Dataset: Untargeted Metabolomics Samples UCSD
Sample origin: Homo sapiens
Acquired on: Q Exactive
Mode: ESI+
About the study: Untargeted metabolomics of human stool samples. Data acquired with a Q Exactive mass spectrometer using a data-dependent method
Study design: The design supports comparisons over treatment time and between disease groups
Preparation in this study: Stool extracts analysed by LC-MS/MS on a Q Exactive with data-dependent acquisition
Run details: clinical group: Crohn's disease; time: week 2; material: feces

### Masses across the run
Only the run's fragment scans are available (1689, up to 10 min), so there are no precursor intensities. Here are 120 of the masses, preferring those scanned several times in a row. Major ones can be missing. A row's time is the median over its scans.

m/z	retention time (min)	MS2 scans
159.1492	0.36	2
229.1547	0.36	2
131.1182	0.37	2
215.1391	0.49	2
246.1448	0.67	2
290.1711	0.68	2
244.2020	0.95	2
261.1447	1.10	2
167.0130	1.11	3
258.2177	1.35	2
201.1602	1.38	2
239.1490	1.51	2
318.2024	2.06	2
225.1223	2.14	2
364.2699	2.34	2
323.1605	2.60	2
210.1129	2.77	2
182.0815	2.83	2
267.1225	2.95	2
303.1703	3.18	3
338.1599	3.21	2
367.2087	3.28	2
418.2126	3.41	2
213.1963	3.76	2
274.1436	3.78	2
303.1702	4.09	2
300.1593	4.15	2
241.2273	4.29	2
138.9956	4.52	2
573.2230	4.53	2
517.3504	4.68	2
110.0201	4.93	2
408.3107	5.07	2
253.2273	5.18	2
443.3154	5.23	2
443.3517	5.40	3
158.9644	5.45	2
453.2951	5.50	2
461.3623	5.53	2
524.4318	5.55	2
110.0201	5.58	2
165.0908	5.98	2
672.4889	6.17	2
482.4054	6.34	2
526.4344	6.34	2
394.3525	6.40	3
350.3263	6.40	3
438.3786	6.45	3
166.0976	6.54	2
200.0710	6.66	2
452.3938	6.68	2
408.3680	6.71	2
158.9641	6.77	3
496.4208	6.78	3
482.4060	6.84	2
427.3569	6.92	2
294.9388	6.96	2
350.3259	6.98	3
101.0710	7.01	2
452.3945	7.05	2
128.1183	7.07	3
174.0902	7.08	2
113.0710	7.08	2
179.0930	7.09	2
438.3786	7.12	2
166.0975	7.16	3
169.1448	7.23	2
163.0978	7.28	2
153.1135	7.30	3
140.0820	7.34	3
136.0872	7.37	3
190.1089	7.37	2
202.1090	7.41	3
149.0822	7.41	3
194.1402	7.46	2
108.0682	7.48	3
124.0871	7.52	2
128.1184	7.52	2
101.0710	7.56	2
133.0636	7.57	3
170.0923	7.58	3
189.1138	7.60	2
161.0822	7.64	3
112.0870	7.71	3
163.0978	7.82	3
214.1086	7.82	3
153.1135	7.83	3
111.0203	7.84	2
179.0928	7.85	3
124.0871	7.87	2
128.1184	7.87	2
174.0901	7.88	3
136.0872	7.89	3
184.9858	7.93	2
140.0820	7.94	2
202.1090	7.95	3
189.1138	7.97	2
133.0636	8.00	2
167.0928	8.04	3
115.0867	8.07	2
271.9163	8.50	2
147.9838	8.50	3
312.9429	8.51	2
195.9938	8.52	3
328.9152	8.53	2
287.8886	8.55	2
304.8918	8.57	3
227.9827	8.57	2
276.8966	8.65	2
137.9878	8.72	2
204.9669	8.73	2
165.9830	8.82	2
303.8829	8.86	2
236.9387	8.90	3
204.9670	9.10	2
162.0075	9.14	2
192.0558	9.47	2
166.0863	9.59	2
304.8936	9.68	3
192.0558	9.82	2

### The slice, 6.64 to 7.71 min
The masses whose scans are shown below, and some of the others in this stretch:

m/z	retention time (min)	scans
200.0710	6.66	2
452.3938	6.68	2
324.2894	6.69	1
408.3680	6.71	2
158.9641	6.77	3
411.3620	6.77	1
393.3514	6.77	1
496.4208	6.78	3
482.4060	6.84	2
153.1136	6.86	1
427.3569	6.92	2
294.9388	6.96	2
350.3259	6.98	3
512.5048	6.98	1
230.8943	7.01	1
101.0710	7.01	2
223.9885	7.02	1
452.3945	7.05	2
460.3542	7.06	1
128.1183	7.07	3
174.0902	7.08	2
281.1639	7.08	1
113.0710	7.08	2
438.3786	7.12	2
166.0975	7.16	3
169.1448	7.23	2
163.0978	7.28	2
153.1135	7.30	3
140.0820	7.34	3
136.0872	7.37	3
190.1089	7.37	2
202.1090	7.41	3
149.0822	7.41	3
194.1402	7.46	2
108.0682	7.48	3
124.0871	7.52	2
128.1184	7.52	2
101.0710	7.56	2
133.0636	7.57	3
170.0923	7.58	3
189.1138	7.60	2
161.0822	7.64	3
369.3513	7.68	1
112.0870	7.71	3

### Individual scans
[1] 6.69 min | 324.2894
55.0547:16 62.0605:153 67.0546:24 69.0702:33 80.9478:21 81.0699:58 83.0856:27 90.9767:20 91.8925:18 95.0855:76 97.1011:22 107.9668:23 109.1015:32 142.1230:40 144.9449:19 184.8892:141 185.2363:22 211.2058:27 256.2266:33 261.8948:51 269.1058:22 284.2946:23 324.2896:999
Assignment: Level 3: NAE 18:2 | C20H37NO2 | [M+H]+. The chain is known only by its carbons and double bonds.
Peak formulas, by exact mass: 55.0547 = C4H7+; 62.0605 = C2H8NO+; 67.0546 = C5H7+; 69.0702 = C5H9+; 81.0699 = C6H9+; 83.0856 = C6H11+; 95.0855 = C7H11+; 97.1011 = C7H13+; 109.1015 = C8H13+; 142.1230 = C8H16NO+; 211.2058 = C14H27O+; 256.2266 = C15H30NO2+; 324.2896 = C20H38NO2+ precursor

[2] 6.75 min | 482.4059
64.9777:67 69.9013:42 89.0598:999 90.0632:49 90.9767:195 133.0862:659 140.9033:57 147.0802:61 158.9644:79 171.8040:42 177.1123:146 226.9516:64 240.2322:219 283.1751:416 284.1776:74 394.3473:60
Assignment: The ion is C25H56NO7+. Class: Organooxygen compounds.
Peak formulas, by exact mass: 147.0802 = C10H11O+; 240.2322 = C15H30NO+; 283.1751 = C12H27O7+

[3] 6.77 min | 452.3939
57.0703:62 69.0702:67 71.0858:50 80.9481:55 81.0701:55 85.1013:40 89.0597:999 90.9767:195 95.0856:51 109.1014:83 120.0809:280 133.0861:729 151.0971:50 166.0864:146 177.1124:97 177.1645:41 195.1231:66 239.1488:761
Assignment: The ion is C24H54NO6+. Class: Organooxygen compounds.
Peak formulas, by exact mass: 57.0703 = C4H9+; 69.0702 = C5H9+; 71.0858 = C5H11+; 81.0701 = C6H9+; 85.1013 = C6H13+; 95.0856 = C7H11+; 109.1014 = C8H13+; 151.0971 = C6H15O4+; 177.1645 = C13H21+; 195.1231 = C8H19O5+; 239.1488 = C10H23O6+

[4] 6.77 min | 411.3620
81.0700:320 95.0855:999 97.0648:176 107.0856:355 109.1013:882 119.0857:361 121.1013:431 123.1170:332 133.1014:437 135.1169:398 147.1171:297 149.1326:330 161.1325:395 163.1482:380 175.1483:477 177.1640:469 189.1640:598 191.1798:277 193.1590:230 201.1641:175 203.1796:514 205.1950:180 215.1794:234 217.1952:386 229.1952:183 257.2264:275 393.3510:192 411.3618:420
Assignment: Level 3: related to the [M+H-H2O]+ ion of Beta-Boswellic acid, CC1CCC2(C)CCC3(C)C(=CCC4C5(C)CCC(O)C(C)(C(=O)O)C5CCC43C)C2C1C, with -CO (-27.9949 Da). That gives C29H47O+. The formula is firmer than the structure.
Peak formulas, by exact mass: 81.0700 = C6H9+; 95.0855 = C7H11+; 107.0856 = C8H11+; 109.1013 = C8H13+; 119.0857 = C9H11+; 121.1013 = C9H13+; 123.1170 = C9H15+; 133.1014 = C10H13+; 135.1169 = C10H15+; 147.1171 = C11H15+; 149.1326 = C11H17+; 161.1325 = C12H17+; 163.1482 = C12H19+; 175.1483 = C13H19+; 177.1640 = C13H21+; 189.1640 = C14H21+; 191.1798 = C14H23+; 193.1590 = C13H21O+; 201.1641 = C15H21+; 203.1796 = C15H23+; 205.1950 = C15H25+; 215.1794 = C16H23+; 217.1952 = C16H25+; 411.3618 = C29H47O+ precursor

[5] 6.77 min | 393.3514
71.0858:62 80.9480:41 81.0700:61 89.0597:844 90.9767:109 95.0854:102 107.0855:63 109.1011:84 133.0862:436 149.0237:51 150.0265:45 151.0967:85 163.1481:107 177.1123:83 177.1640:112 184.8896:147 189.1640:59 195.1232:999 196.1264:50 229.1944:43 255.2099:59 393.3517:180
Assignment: The ion is C29H45+. This ion alone may not settle the call. Some main peaks are unassigned, so the spectrum may be mixed.

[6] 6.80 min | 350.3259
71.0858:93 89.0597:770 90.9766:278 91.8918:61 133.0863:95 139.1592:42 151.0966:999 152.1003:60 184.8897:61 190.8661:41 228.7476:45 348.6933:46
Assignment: Ion C19H44NO4+, likely [M+NH4]+ of C19H40O4; structure open. Class: Organooxygen compounds.
Peak formulas, by exact mass: 71.0858 = C5H11+; 151.0966 = C6H15O4+
Structure candidates for C19H40O4 [M+NH4]+, most likely first: 2-[2-(2-tridecoxyethoxy)ethoxy]ethanol, CCCCCCCCCCCCCOCCOCCOCCO: 0.50; 2-[2-(2-tridecan-2-yloxyethoxy)ethoxy]ethanol, CCCCCCCCCCCC(C)OCCOCCOCCO: 0.09; none of these: 0.41

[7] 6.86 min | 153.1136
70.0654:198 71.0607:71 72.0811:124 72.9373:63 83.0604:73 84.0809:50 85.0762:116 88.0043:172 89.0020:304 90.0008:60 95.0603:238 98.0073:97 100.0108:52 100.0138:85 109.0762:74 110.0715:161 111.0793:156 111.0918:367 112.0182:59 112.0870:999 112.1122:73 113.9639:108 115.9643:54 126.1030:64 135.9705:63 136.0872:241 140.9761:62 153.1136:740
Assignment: The ion is C7H13N4+.
Peak formulas, by exact mass: 70.0654 = C4H8N+; 71.0607 = C3H7N2+; 72.0811 = C4H10N+; 83.0604 = C4H7N2+; 84.0809 = C5H10N+; 85.0762 = C4H9N2+; 95.0603 = C5H7N2+; 109.0762 = C6H9N2+; 110.0715 = C5H8N3+; 111.0918 = C6H11N2+; 112.0870 = C5H10N3+; 126.1030 = C6H12N3+; 136.0872 = C7H10N3+; 153.1136 = C7H13N4+ precursor

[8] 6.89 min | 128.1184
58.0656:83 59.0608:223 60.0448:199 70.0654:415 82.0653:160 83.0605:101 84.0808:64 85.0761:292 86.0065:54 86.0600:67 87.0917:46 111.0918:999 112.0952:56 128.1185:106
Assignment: The ion is C6H14N3+.
Peak formulas, by exact mass: 58.0656 = C3H8N+; 59.0608 = C2H7N2+; 70.0654 = C4H8N+; 82.0653 = C5H8N+; 83.0605 = C4H7N2+; 84.0808 = C5H10N+; 85.0761 = C4H9N2+; 87.0917 = C4H11N2+; 111.0918 = C6H11N2+; 128.1185 = C6H14N3+ precursor
Structure candidates for C6H13N3 [M+H]+, most likely first: 2-(2-methyl-4,5-dihydroimidazol-1-yl)ethanamine, CC1=NCCN1CCN: 0.10; none of these: 0.90

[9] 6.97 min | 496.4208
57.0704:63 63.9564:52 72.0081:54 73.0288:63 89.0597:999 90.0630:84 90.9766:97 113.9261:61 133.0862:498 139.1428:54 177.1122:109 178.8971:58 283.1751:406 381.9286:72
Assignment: Ion C26H58NO7+, likely [M+NH4]+ of C26H54O7; structure open.
Peak formulas, by exact mass: 57.0704 = C4H9+; 73.0288 = C3H5O2+; 283.1751 = C12H27O7+

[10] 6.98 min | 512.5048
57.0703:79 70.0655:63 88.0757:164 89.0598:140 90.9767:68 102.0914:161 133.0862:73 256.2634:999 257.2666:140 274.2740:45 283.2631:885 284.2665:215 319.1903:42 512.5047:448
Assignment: The ion is C32H66NO3+. This scan alone may not settle the call.
Peak formulas, by exact mass: 57.0703 = C4H9+; 70.0655 = C4H8N+; 88.0757 = C4H10NO+; 102.0914 = C5H12NO+; 256.2634 = C16H34NO+; 274.2740 = C16H36NO2+; 283.2631 = C18H35O2+; 512.5047 = C32H66NO3+ precursor

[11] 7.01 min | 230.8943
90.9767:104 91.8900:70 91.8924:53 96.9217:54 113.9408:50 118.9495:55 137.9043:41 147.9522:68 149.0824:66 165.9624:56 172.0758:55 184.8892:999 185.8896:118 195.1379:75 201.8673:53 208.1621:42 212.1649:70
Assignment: Reads as inorganic or metal-containing ion.

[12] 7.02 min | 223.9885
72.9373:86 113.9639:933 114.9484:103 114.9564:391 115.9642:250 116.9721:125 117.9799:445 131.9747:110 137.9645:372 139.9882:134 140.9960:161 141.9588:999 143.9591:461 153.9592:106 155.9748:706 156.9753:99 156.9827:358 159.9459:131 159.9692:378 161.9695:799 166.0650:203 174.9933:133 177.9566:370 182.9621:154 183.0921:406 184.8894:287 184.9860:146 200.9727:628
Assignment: Reads as inorganic or metal-containing ion.

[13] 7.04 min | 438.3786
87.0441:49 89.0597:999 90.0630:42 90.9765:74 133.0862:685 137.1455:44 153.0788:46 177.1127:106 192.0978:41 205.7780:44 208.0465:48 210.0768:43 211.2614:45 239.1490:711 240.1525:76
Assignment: Ion C23H52NO6+, likely [M+NH4]+ of C23H48O6; structure open. Class: Organooxygen compounds.
Peak formulas, by exact mass: 87.0441 = C4H7O2+; 239.1490 = C10H23O6+
Structure candidates for C23H48O6 [M+NH4]+, most likely first: 2-[2-[2-[2-(2-tridecoxyethoxy)ethoxy]ethoxy]ethoxy]ethanol, CCCCCCCCCCCCCOCCOCCOCCOCCOCCO: 0.13; CCCCCCCCCCCC(C)OCCOCCOCCOCCOCCO (in silico): 0.08; CCCCCCCC(CCCCC)OCCOCCOCCOCCOCCO: 0.03; none of these: 0.76

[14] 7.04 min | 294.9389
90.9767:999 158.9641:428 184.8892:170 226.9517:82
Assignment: Reads as salt cluster ion.

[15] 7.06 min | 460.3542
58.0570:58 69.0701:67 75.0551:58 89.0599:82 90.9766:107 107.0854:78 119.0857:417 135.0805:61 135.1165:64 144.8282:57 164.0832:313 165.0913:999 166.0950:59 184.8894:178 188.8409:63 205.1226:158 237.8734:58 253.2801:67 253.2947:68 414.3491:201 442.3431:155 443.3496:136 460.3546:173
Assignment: Mass differences fit H2O to 442.3431, CH2O2 to 414.3491. Formula candidates: C25H51NO4P+, score 0.51; C27H46N3O3+, score 0.48. The first would be C25H50NO4P as [M+H]+. Under C25H51NO4P+: peaks explained: 135.1165 C10H15+, 135.0805 C9H11O+, 119.0857 C9H11+, 107.0854 C8H11+, 69.0701 C5H9+.

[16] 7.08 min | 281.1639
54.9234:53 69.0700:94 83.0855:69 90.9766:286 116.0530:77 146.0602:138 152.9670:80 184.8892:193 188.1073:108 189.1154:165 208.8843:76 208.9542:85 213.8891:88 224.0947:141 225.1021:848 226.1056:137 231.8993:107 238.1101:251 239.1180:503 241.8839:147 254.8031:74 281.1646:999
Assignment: Reads as metal adduct ion.

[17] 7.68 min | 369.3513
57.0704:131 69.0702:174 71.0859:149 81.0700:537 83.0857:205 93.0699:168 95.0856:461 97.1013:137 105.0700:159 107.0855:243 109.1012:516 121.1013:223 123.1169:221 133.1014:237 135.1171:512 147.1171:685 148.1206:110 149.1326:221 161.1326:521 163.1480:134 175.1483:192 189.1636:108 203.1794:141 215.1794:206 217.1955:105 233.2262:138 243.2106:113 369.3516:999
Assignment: The ion is C27H45+. Class: Steroids and steroid derivatives.
Peak formulas, by exact mass: 57.0704 = C4H9+; 69.0702 = C5H9+; 71.0859 = C5H11+; 81.0700 = C6H9+; 83.0857 = C6H11+; 93.0699 = C7H9+; 95.0856 = C7H11+; 97.1013 = C7H13+; 105.0700 = C8H9+; 107.0855 = C8H11+; 109.1012 = C8H13+; 121.1013 = C9H13+; 123.1169 = C9H15+; 133.1014 = C10H13+; 135.1171 = C10H15+; 147.1171 = C11H15+; 149.1326 = C11H17+; 161.1326 = C12H17+; 163.1480 = C12H19+; 175.1483 = C13H19+; 189.1636 = C14H21+; 203.1794 = C15H23+; 215.1794 = C16H23+; 217.1955 = C16H25+; 233.2262 = C17H29+; 243.2106 = C18H27+; 369.3516 = C27H45+ precursor

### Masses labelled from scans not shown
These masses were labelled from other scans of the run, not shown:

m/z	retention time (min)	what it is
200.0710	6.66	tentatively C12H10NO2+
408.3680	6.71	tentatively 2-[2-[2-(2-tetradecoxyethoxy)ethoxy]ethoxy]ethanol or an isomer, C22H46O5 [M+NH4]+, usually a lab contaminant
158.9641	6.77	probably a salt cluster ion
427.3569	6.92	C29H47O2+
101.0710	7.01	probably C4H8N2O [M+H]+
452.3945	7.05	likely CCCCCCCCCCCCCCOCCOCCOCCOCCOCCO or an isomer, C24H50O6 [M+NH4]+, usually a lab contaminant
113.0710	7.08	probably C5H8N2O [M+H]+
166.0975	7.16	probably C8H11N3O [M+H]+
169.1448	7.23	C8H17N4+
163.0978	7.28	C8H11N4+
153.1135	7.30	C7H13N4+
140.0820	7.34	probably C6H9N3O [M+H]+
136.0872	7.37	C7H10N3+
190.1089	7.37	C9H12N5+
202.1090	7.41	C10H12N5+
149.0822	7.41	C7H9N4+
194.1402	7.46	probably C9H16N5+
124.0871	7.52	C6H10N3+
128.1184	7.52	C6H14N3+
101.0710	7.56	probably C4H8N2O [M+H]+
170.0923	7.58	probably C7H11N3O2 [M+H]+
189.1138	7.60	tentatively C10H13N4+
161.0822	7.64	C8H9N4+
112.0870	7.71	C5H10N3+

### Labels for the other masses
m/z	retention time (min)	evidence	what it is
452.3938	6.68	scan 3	C24H54NO6+, in a PEG-type series, so probably a contaminant
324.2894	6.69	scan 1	NAE 18:2, C20H37NO2 [M+H]+
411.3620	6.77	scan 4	C29H47O+
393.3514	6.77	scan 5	probably C29H45+ (the spectrum may be mixed)
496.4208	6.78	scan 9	probably C26H54O7 [M+NH4]+, in a PEG-type series, so probably a contaminant
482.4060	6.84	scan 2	C25H56NO7+
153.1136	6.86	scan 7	C7H13N4+
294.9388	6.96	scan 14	probably a salt cluster ion
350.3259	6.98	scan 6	probably C19H40O4 [M+NH4]+
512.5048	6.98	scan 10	probably C32H66NO3+
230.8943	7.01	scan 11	probably an inorganic or metal-containing ion
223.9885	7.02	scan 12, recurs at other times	probably an inorganic or metal-containing ion (perhaps background, or a peak's tail)
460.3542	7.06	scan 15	unlabelled
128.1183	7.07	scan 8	C6H14N3+
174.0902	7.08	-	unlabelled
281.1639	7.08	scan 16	probably a metal adduct ion
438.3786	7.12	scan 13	probably C23H48O6 [M+NH4]+
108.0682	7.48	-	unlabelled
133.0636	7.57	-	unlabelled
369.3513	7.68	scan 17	C27H45+